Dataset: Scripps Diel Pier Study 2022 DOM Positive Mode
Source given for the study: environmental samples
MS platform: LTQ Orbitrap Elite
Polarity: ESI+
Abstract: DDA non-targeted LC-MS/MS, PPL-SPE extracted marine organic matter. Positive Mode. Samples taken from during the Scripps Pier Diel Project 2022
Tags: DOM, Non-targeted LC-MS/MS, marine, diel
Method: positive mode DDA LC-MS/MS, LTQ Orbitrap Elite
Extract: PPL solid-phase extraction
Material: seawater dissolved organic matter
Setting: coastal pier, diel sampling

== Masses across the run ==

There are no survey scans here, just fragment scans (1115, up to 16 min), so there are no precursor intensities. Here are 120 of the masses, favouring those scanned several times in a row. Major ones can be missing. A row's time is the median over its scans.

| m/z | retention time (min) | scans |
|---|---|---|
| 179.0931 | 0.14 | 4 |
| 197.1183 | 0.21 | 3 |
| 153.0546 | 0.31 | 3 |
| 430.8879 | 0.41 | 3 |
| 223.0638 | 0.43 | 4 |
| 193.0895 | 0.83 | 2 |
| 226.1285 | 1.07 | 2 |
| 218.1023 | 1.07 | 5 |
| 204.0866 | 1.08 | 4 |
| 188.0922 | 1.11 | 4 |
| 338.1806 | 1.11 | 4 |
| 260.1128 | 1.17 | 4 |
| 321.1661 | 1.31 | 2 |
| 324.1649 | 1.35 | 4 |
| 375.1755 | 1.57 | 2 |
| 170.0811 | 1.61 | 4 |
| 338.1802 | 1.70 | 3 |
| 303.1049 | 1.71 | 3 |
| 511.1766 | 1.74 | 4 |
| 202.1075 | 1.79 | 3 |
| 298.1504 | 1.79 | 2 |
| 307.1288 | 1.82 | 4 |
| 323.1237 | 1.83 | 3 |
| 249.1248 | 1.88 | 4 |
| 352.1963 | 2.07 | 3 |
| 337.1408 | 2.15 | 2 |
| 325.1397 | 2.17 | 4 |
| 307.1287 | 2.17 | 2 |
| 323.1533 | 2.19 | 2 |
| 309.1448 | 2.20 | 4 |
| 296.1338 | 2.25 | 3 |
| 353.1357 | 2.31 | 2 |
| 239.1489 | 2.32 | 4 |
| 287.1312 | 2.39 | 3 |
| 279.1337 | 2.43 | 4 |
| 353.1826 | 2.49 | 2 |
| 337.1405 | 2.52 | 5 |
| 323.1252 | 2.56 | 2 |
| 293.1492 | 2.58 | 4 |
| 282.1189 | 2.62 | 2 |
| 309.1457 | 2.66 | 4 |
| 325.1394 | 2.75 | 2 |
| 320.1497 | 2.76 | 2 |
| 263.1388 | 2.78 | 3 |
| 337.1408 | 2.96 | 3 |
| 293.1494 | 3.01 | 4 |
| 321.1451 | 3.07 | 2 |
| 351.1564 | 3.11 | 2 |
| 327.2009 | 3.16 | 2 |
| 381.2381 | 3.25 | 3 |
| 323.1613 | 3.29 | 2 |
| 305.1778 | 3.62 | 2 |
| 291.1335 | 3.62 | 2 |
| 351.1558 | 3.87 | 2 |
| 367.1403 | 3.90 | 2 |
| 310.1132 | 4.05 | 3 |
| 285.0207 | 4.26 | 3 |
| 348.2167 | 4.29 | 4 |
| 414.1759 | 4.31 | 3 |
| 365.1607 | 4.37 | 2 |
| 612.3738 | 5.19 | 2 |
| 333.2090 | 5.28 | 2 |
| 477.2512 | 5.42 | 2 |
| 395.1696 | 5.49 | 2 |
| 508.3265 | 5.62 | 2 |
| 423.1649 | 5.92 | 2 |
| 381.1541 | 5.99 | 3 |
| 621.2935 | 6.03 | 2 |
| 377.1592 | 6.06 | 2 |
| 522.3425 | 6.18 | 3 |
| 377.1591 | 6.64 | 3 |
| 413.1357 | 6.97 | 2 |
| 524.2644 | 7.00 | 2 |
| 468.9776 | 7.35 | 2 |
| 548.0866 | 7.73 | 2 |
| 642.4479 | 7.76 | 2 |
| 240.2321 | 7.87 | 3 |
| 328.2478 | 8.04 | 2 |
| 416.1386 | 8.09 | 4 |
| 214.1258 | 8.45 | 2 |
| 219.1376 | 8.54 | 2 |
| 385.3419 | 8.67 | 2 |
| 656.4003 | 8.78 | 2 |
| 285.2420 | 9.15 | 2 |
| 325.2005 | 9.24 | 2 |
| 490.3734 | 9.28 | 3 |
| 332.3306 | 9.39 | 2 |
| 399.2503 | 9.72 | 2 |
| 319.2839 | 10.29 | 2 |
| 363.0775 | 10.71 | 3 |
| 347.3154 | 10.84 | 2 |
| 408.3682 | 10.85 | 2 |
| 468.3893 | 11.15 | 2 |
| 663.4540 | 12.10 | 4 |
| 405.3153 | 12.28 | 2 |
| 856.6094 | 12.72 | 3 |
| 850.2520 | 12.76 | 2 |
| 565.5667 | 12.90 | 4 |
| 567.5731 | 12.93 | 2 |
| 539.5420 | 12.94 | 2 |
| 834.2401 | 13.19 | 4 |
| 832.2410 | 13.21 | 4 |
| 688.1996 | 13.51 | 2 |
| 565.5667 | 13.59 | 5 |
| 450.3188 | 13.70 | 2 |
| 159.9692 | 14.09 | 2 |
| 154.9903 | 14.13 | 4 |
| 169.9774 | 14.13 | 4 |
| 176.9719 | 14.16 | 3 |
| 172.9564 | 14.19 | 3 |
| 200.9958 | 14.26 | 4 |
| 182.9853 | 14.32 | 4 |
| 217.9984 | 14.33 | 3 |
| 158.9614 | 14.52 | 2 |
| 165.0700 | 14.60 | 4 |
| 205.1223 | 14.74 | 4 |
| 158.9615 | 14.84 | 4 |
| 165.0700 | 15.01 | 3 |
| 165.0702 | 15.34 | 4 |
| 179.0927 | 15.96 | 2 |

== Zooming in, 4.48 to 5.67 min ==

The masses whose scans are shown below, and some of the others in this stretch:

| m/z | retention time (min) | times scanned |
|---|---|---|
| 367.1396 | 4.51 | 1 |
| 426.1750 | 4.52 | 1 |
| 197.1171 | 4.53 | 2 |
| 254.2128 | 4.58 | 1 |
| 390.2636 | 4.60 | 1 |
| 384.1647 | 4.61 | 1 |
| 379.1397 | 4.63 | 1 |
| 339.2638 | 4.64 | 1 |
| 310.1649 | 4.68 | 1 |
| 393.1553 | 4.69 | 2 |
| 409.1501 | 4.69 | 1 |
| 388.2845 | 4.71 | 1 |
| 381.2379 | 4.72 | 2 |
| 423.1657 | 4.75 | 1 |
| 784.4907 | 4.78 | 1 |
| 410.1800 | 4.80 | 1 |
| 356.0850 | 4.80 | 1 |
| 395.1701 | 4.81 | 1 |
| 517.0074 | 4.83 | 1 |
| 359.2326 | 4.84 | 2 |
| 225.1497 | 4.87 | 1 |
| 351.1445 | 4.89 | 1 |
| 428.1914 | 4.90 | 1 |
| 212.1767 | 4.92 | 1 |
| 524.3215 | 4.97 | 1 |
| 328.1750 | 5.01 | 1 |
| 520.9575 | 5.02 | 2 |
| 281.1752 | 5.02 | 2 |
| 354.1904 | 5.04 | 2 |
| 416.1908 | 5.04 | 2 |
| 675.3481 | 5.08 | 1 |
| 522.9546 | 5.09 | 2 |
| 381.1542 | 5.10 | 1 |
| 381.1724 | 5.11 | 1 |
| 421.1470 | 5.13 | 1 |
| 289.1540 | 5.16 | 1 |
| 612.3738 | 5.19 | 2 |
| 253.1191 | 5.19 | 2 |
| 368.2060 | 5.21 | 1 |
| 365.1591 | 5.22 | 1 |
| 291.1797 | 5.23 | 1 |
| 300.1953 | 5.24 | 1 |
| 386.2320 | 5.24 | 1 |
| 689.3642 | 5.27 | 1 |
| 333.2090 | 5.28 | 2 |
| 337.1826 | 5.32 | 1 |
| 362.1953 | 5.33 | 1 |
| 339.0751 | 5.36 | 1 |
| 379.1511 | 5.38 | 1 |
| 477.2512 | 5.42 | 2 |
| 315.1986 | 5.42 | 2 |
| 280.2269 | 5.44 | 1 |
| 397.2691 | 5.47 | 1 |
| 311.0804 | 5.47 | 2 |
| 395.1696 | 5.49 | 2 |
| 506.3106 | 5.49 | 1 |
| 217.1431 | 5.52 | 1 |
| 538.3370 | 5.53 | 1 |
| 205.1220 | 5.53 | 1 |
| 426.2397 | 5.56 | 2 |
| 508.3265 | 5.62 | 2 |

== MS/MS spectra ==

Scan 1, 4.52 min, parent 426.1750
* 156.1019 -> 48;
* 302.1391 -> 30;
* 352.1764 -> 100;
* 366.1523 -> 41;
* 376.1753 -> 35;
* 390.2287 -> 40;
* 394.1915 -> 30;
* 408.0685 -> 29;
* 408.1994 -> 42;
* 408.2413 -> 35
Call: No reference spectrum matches. Formula: undetermined. Precursor loses C2H4O2 to 366.1523. Low-mass fragments fit 156.1019 C8H14NO2+.

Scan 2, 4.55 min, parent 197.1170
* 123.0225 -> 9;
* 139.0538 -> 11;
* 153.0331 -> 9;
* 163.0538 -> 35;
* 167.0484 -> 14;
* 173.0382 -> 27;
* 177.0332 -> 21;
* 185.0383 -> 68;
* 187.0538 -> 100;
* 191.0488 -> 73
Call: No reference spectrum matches. Formula: undetermined.

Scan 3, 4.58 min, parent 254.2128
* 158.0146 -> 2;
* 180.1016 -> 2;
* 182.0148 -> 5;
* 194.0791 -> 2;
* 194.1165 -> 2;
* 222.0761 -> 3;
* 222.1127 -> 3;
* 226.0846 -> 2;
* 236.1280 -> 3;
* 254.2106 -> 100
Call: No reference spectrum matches. Formula: undetermined.

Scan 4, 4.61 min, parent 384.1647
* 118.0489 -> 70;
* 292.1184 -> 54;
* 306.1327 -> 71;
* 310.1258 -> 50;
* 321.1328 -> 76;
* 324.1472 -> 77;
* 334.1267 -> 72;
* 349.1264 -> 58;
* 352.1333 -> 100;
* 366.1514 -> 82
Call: Best ion formula, uncertain: C18H26NO8+.

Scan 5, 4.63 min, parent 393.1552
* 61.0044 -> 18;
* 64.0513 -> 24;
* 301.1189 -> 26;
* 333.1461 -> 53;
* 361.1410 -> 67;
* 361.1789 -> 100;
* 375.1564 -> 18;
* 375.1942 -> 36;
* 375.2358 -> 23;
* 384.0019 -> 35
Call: Best ion formula, uncertain: C20H25O8+. A better scan would help confirm this.

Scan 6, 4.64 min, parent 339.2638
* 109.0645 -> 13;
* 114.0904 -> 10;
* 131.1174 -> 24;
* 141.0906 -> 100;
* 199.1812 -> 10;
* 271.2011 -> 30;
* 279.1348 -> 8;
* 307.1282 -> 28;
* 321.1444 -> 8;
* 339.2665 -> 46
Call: Fragment formulas: 271.2011 C14H27N2O3+, 141.0906 C8H13O2+. Ion C19H35N2O3+, likely [M+H]+ of C19H34N2O3; structure open. (p = 0.80)

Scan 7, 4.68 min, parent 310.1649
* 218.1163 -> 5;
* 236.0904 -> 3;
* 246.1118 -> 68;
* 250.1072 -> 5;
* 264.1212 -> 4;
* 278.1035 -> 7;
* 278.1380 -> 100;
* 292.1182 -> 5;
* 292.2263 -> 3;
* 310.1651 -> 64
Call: Fragments: 278.1380 C15H20NO4+, 250.1072 C13H16NO4+, 246.1118 C14H16NO3+, 218.1163 C13H16NO2+. Ion formula C16H24NO5+; adduct and structure open. (p = 1.00)

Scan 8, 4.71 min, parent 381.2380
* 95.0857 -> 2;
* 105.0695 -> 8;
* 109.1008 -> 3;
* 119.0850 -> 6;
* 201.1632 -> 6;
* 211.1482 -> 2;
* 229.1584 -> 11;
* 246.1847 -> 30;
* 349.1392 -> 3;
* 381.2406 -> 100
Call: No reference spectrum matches. Ranked ion formulas (unconfirmed): C20H33N2O5+ 0.66. Top candidate: [M+H]+ of C20H32N2O5. If C20H33N2O5+: assigned ions: 246.1847 C16H24NO+, 229.1584 C16H21O+.

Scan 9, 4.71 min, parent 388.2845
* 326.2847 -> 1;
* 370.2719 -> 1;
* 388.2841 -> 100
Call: Best ion formula, uncertain: C24H38NO3+. A better scan would help confirm this. (p = 0.72)

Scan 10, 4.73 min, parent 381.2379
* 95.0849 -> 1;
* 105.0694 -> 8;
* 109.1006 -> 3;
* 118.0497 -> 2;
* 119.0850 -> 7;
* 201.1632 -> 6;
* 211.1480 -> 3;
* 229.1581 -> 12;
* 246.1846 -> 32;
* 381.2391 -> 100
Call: C20H33N2O5+ fits the precursor's mass; [M+H]+ of C20H32N2O5. Structure not assigned.

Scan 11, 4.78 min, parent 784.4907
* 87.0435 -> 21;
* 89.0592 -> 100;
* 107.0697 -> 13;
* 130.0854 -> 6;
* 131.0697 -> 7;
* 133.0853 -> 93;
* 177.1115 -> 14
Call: Likely HO-PEG17-OH, OCCOCCOCCOCCOCCOCCOCCOCCOCCOCCOCCOCCOCCOCCOCCOCCOCCO (C34H70O18, [M+NH4]+). (p = 0.86).
Possible structures for C34H70O18 [M+NH4]+ (probability):
- 0.86 HO-PEG17-OH, OCCOCCOCCOCCOCCOCCOCCOCCOCCOCCOCCOCCOCCOCCOCCOCCOCCO
- 0.14 none of these

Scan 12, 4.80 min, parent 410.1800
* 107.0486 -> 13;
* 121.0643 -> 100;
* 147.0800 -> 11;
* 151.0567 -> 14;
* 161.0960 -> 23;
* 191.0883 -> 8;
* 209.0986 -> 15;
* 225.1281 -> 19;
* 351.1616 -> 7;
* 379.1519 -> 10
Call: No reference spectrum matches. Formula: undetermined. Low-mass fragments fit 121.0643 C8H9O+, 107.0486 C7H7O+.

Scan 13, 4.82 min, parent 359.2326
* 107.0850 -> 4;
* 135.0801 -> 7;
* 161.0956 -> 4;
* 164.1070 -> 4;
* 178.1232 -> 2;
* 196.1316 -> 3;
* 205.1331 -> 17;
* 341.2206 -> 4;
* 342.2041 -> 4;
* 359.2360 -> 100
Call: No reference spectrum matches. Ranked ion formulas (unconfirmed): C21H31N2O3+ 0.95. Top candidate: [M+H]+ of C21H30N2O3. If C21H31N2O3+: assigned product ions: 341.2206 C21H29N2O2+, 205.1331 C12H17N2O+, 161.0956 C11H13O+, 135.0801 C9H11O+. Precursor loses H2O to 341.2206.

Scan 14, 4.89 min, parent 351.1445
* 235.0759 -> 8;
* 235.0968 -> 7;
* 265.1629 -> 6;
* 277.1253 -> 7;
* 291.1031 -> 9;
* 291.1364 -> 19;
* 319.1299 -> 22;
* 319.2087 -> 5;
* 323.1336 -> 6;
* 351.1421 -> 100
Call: Best ion formula, uncertain: C18H23O7+. A better scan would help confirm this.

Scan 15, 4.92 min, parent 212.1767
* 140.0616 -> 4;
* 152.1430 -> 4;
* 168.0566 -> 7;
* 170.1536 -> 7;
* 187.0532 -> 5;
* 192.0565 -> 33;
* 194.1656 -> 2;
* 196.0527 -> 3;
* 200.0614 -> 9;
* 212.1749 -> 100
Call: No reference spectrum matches. Formula: undetermined. Low-mass fragments fit 170.1536 C10H20NO+, 152.1430 C10H18N+.

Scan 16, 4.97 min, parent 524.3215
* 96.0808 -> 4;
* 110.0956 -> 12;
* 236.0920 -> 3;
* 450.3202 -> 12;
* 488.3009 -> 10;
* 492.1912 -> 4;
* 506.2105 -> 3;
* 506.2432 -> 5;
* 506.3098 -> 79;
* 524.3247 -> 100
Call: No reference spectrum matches. Formula: undetermined. Precursor loses H2O to 506.3098, C2H2O3 to 450.3202. Low-mass fragments fit 110.0956 C7H12N+.

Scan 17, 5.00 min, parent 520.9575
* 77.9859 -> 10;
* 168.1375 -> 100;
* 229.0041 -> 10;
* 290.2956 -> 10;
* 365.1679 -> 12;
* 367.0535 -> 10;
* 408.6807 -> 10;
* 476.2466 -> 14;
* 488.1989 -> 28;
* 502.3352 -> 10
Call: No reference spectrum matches. Ranked ion formulas (unconfirmed): C12H21BrCl2KN4O7+ 0.31. Low-mass fragments fit 168.1375 C10H18NO+.

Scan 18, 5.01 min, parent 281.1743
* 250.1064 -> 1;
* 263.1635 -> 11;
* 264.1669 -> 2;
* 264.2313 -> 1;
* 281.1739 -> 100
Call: Ion C16H25O4+, likely [M+H]+ of C16H24O4; structure open. (p = 0.79)

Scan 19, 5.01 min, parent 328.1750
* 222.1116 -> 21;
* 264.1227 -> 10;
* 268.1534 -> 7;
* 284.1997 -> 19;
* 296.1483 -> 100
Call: Fragment formulas: 296.1483 C15H22NO5+, 222.1116 C12H16NO3+. Ion C16H26NO6+, likely [M+H]+ of C16H25NO6; structure open. (p = 0.84)

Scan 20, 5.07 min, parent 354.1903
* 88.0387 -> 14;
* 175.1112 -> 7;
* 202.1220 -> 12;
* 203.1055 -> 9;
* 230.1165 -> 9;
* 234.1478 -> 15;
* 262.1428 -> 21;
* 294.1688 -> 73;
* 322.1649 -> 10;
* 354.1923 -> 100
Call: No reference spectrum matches. Ranked ion formulas (unconfirmed): C18H28NO6+ 0.85. If C18H28NO6+: assigned product ions: 322.1649 C17H24NO5+, 294.1688 C16H24NO4+, 262.1428 C15H20NO3+, 234.1478 C14H20NO2+, 203.1055 C13H15O2+, 202.1220 C13H16NO+. Precursor loses C2H4O2 to 294.1688.

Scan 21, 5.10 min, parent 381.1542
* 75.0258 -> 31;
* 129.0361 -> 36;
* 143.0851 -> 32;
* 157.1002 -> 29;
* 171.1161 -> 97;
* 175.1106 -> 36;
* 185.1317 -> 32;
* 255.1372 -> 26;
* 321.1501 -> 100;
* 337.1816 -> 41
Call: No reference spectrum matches. Formula: undetermined. Low-mass fragments fit 171.1161 C13H15+, 157.1002 C12H13+, 143.0851 C11H11+.

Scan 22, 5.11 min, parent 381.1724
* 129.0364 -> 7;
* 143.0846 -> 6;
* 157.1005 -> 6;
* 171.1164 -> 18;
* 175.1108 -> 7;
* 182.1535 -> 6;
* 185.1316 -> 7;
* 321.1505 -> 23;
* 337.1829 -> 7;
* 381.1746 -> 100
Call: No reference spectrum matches. Ranked ion formulas (unconfirmed): C20H29O5S+ 0.77. Precursor loses CO2 to 337.1829, C2H4O2 to 321.1505. Low-mass fragments fit 171.1164 C13H15+, 157.1005 C12H13+, 143.0846 C11H11+.

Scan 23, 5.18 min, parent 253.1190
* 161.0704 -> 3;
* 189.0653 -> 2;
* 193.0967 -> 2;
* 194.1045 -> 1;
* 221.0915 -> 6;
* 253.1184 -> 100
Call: Fragment formulas: 221.0915 C11H13N2O3+, 193.0967 C10H13N2O2+, 189.0653 C10H9N2O2+, 161.0704 C9H9N2O+. Ion C12H17N2O4+, likely [M+H]+ of C12H16N2O4; structure open. (p = 0.98). Likely class: Benzene and substituted derivatives.
Possible structures for C12H16N2O4 [M+H]+ (probability):
- 0.11 COC(=O)Nc1cc(C)c(NC(=O)OC)cc1C (in silico)
- 0.07 methyl 3-[5-(3-methoxy-3-oxopropyl)pyrazin-2-yl]propanoate, COC(=O)CCc1cnc(CCC(=O)OC)cn1
- 0.03 COC(=O)CCc1cnc(CCC(=O)OC)nc1
- 0.79 none of these

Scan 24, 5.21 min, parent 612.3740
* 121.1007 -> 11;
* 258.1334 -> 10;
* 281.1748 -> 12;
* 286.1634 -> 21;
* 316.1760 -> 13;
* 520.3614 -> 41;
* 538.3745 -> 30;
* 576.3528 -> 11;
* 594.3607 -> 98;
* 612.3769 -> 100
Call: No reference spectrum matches. Formula: undetermined. Precursor loses 2 H2O to 576.3528. Low-mass fragments fit 121.1007 C9H13+.

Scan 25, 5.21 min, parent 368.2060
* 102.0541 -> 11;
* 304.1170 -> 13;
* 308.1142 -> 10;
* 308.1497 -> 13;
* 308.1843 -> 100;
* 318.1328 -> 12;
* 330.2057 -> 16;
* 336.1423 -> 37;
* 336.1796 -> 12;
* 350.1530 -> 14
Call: Best ion formula, uncertain: C19H30NO6+. (p = 0.85)

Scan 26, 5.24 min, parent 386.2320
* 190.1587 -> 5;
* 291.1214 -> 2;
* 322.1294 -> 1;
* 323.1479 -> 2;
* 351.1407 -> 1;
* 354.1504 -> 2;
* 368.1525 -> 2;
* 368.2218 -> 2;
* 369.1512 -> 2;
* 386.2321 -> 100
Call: Fragments: 368.2218 C23H30NO3+, 190.1587 C13H20N+. Best ion formula, uncertain: C23H32NO4+.

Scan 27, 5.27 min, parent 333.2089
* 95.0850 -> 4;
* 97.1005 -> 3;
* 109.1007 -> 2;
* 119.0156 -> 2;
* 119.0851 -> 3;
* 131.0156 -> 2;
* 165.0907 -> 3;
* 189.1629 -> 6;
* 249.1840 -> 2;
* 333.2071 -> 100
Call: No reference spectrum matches. Ranked ion formulas (unconfirmed): C17H33O4S+ 0.87; C20H30ClN2+ 0.13. Top candidate: [M+H]+ of C17H32O4S. Low-mass fragments fit 119.0851 C9H11+, 109.1007 C8H13+, 97.1005 C7H13+, 95.0850 C7H11+.

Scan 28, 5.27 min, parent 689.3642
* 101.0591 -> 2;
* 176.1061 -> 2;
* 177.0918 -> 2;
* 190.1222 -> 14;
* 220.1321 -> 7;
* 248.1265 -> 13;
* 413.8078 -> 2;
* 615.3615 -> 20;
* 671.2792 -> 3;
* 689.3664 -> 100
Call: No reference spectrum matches. Ranked ion formulas (unconfirmed): C36H53N2O11+ 0.10. Precursor loses C2H2O3 to 615.3615. Low-mass fragments fit 101.0591 C5H9O2+.

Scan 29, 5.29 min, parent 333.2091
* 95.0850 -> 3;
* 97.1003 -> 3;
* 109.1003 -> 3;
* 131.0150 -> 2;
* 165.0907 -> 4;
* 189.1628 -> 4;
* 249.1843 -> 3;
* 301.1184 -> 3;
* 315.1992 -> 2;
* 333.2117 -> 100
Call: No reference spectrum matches. Ranked ion formulas (unconfirmed): C17H33O4S+ 0.90. Top candidate: [M+H]+ of C17H32O4S. Low-mass fragments fit 109.1003 C8H13+, 97.1003 C7H13+, 95.0850 C7H11+.

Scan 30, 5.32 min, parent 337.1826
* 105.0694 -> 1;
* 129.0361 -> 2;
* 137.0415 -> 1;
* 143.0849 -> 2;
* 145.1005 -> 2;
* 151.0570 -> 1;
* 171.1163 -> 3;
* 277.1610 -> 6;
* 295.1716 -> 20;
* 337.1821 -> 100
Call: Fragment formulas: 295.1716 C17H27O2S+, 277.1610 C17H25OS+. Best ion formula, uncertain: C19H29O3S+. (p = 0.82)

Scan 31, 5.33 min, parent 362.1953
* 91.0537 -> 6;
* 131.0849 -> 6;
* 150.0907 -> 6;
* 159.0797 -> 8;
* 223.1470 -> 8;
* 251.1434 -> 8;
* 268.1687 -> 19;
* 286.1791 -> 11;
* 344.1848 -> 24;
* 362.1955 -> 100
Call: Ion C20H28NO5+, likely [M+H]+ of C20H27NO5; structure open. (p = 0.86)

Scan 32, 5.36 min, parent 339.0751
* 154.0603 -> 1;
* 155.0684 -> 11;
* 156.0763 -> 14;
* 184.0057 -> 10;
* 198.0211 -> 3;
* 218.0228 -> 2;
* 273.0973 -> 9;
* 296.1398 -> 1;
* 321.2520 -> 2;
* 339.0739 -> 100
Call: Assigned product ions: 184.0057 C7H6NO3S+, 156.0763 C6H10N3O2+. Ion C13H15N4O5S+, likely [M+H]+ of C13H14N4O5S; structure open. (p = 0.95).
Possible structures for C13H14N4O5S [M+H]+ (probability):
- 0.49 COc1cc(NS(=O)(=O)c2ccc(NC=O)cc2)nc(OC)n1
- 0.06 COc1cc(OC)nc(NS(=O)(=O)c2ccc(NC=O)cc2)n1 (in silico)
- 0.45 none of these

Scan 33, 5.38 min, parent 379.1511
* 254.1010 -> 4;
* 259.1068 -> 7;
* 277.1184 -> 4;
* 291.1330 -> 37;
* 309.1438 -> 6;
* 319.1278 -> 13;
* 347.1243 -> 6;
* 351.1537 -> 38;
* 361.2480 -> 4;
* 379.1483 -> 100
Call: Best ion formula, uncertain: C18H23N2O7+. (p = 0.82)

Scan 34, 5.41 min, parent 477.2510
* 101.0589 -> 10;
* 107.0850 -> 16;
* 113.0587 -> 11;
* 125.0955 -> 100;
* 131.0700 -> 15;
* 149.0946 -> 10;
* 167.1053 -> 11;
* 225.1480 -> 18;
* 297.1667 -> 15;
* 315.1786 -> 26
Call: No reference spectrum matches. Formula: undetermined. Low-mass fragments fit 131.0700 C6H11O3+, 125.0955 C8H13O+, 107.0850 C8H11+.

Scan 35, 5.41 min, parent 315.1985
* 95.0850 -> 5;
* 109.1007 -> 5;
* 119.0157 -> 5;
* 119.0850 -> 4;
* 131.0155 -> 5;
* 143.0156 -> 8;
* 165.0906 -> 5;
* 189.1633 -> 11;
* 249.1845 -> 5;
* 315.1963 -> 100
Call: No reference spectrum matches. Ranked ion formulas (unconfirmed): C17H31O3S+ 0.70. Low-mass fragments fit 109.1007 C8H13+, 95.0850 C7H11+.

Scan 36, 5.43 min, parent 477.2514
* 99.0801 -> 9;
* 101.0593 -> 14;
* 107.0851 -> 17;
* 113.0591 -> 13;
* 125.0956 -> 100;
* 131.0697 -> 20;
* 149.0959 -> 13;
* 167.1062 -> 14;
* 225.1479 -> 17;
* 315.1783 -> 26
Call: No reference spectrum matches. Ranked ion formulas (unconfirmed): C23H41O8S+ 0.47. Low-mass fragments fit 167.1062 C10H15O2+, 131.0697 C6H11O3+, 125.0956 C8H13O+, 107.0851 C8H11+, 101.0593 C5H9O2+.

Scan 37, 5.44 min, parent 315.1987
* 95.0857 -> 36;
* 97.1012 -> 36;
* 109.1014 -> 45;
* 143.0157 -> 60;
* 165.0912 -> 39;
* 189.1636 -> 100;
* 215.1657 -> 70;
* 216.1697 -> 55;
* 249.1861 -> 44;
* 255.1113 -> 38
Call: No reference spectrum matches. Formula: undetermined. Low-mass fragments fit 109.1014 C8H13+, 97.1012 C7H13+, 95.0857 C7H11+.

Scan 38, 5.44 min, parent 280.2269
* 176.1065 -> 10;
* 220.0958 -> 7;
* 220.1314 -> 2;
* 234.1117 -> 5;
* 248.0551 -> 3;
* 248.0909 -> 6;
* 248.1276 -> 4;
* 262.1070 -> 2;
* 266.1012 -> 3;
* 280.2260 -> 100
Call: Best ion formula, uncertain: C17H30NO2+. The call may need more than this one scan.

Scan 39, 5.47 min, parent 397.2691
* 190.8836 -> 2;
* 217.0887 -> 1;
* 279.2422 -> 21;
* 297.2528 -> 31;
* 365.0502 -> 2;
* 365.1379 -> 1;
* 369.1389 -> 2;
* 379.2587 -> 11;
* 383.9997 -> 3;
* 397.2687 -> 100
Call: Best ion formula, uncertain: C21H37N2O5+. A better scan would help confirm this. (p = 0.74)

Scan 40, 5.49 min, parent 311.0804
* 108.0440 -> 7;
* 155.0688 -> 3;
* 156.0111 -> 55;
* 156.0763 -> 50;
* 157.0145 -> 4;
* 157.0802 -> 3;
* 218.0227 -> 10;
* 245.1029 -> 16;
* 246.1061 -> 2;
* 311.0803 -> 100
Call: Fragment formulas: 245.1029 C12H13N4O2+, 156.0763 C6H10N3O2+, 156.0111 C6H6NO2S+. Sulfadimethoxine, C12H14N4O4S, [M+H]+, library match (level 2). SMILES COc1cc(NS(=O)(=O)c2ccc(N)cc2)nc(OC)n1 No standard was run, so an isomer is possible.

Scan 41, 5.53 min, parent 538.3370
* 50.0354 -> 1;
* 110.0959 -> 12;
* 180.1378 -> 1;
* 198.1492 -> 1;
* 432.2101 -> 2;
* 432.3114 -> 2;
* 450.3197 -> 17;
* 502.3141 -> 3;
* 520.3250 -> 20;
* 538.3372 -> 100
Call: Tentatively Sabadine, CC(=O)OC1CCC2(C)C(CCC3C2CC2(O)C4CN5CC(C)CCC5C(C)(O)C4(O)C(O)CC32O)C1O (C29H47NO8, [M+H]+). (p = 0.50). Likely class: Steroids and steroid derivatives.
Possible structures for C29H47NO8 [M+H]+ (probability):
- 0.50 Sabadine, CC(=O)OC1CCC2(C)C(CCC3C2CC2(O)C4CN5CC(C)CCC5C(C)(O)C4(O)C(O)CC32O)C1O
- 0.50 none of these

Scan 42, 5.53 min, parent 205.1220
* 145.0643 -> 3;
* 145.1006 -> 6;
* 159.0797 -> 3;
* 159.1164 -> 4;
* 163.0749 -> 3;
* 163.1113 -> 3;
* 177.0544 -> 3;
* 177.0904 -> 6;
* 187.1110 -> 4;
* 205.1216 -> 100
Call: Ion formula C13H17O2+; adduct and structure open. (p = 1.00)

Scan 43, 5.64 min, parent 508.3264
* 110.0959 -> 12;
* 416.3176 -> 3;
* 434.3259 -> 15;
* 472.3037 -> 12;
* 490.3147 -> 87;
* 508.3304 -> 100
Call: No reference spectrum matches. Ranked ion formulas (unconfirmed): C28H46NO7+ 0.94. Top candidate: [M+H]+ of C28H45NO7. Precursor loses H2O to 490.3147, 2 H2O to 472.3037, C2H2O3 to 434.3259. Low-mass fragments fit 110.0959 C7H12N+.

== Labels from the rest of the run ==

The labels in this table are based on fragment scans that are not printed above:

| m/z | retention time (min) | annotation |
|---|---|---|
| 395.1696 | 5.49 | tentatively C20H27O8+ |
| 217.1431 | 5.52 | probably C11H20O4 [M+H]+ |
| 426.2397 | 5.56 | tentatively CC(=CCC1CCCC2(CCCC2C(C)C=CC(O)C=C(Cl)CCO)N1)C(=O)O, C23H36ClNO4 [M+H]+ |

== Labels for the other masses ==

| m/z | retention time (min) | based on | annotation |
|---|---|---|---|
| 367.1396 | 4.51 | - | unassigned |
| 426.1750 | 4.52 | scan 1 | unassigned |
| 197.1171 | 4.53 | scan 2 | unassigned |
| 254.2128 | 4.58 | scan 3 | unassigned |
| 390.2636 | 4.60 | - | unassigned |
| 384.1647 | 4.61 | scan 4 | tentatively C18H26NO8+ |
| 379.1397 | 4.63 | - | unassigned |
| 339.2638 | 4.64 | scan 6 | probably C19H34N2O3 [M+H]+ |
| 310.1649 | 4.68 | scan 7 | C16H24NO5+ |
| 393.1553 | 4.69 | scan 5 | tentatively C20H25O8+ |
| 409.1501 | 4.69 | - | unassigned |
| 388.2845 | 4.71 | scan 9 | tentatively C24H38NO3+ |
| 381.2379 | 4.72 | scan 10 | probably C20H32N2O5 [M+H]+ |
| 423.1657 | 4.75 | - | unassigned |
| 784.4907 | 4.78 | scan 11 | likely HO-PEG17-OH, C34H70O18 [M+NH4]+, usually a lab contaminant |
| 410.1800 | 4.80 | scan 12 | unassigned |
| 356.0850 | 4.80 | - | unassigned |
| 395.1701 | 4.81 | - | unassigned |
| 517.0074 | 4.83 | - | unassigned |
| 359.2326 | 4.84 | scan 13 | unassigned |
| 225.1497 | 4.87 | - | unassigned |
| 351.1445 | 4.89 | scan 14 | tentatively C18H23O7+ |
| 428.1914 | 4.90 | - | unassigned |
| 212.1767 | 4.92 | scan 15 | unassigned |
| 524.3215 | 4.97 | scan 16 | unassigned |
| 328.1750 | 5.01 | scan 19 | probably C16H25NO6 [M+H]+ |
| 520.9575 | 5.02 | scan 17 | unassigned |
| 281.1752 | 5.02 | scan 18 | probably C16H24O4 [M+H]+ |
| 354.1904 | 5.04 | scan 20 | unassigned |
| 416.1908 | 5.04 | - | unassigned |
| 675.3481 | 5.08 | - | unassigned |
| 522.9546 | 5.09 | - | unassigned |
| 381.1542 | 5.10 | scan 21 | unassigned |
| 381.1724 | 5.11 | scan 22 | unassigned |
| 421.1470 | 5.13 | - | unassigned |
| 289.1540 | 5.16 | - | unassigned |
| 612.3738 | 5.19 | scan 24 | unassigned |
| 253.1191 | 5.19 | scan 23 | probably C12H16N2O4 [M+H]+ |
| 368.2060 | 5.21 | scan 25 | tentatively C19H30NO6+ |
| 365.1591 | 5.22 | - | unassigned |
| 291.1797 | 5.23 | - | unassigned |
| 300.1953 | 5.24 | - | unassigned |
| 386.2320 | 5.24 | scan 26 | tentatively C23H32NO4+ |
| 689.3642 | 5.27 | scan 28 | unassigned |
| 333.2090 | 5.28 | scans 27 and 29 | unassigned |
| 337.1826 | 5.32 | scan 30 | tentatively C19H29O3S+ |
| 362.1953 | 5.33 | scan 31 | probably C20H27NO5 [M+H]+ |
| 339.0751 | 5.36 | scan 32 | probably C13H14N4O5S [M+H]+ |
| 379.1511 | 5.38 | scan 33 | tentatively C18H23N2O7+ |
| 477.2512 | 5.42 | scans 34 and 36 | unassigned |
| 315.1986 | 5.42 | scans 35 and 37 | unassigned |
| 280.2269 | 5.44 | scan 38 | tentatively C17H30NO2+ |
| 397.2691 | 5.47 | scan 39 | tentatively C21H37N2O5+ |
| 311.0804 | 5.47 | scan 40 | putatively Sulfadimethoxine, C12H14N4O4S [M+H]+, often an added standard |
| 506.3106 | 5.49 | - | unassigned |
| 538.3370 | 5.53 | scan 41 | tentatively Sabadine, C29H47NO8 [M+H]+ |
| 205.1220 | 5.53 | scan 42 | C13H17O2+ |
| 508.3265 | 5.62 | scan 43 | unassigned |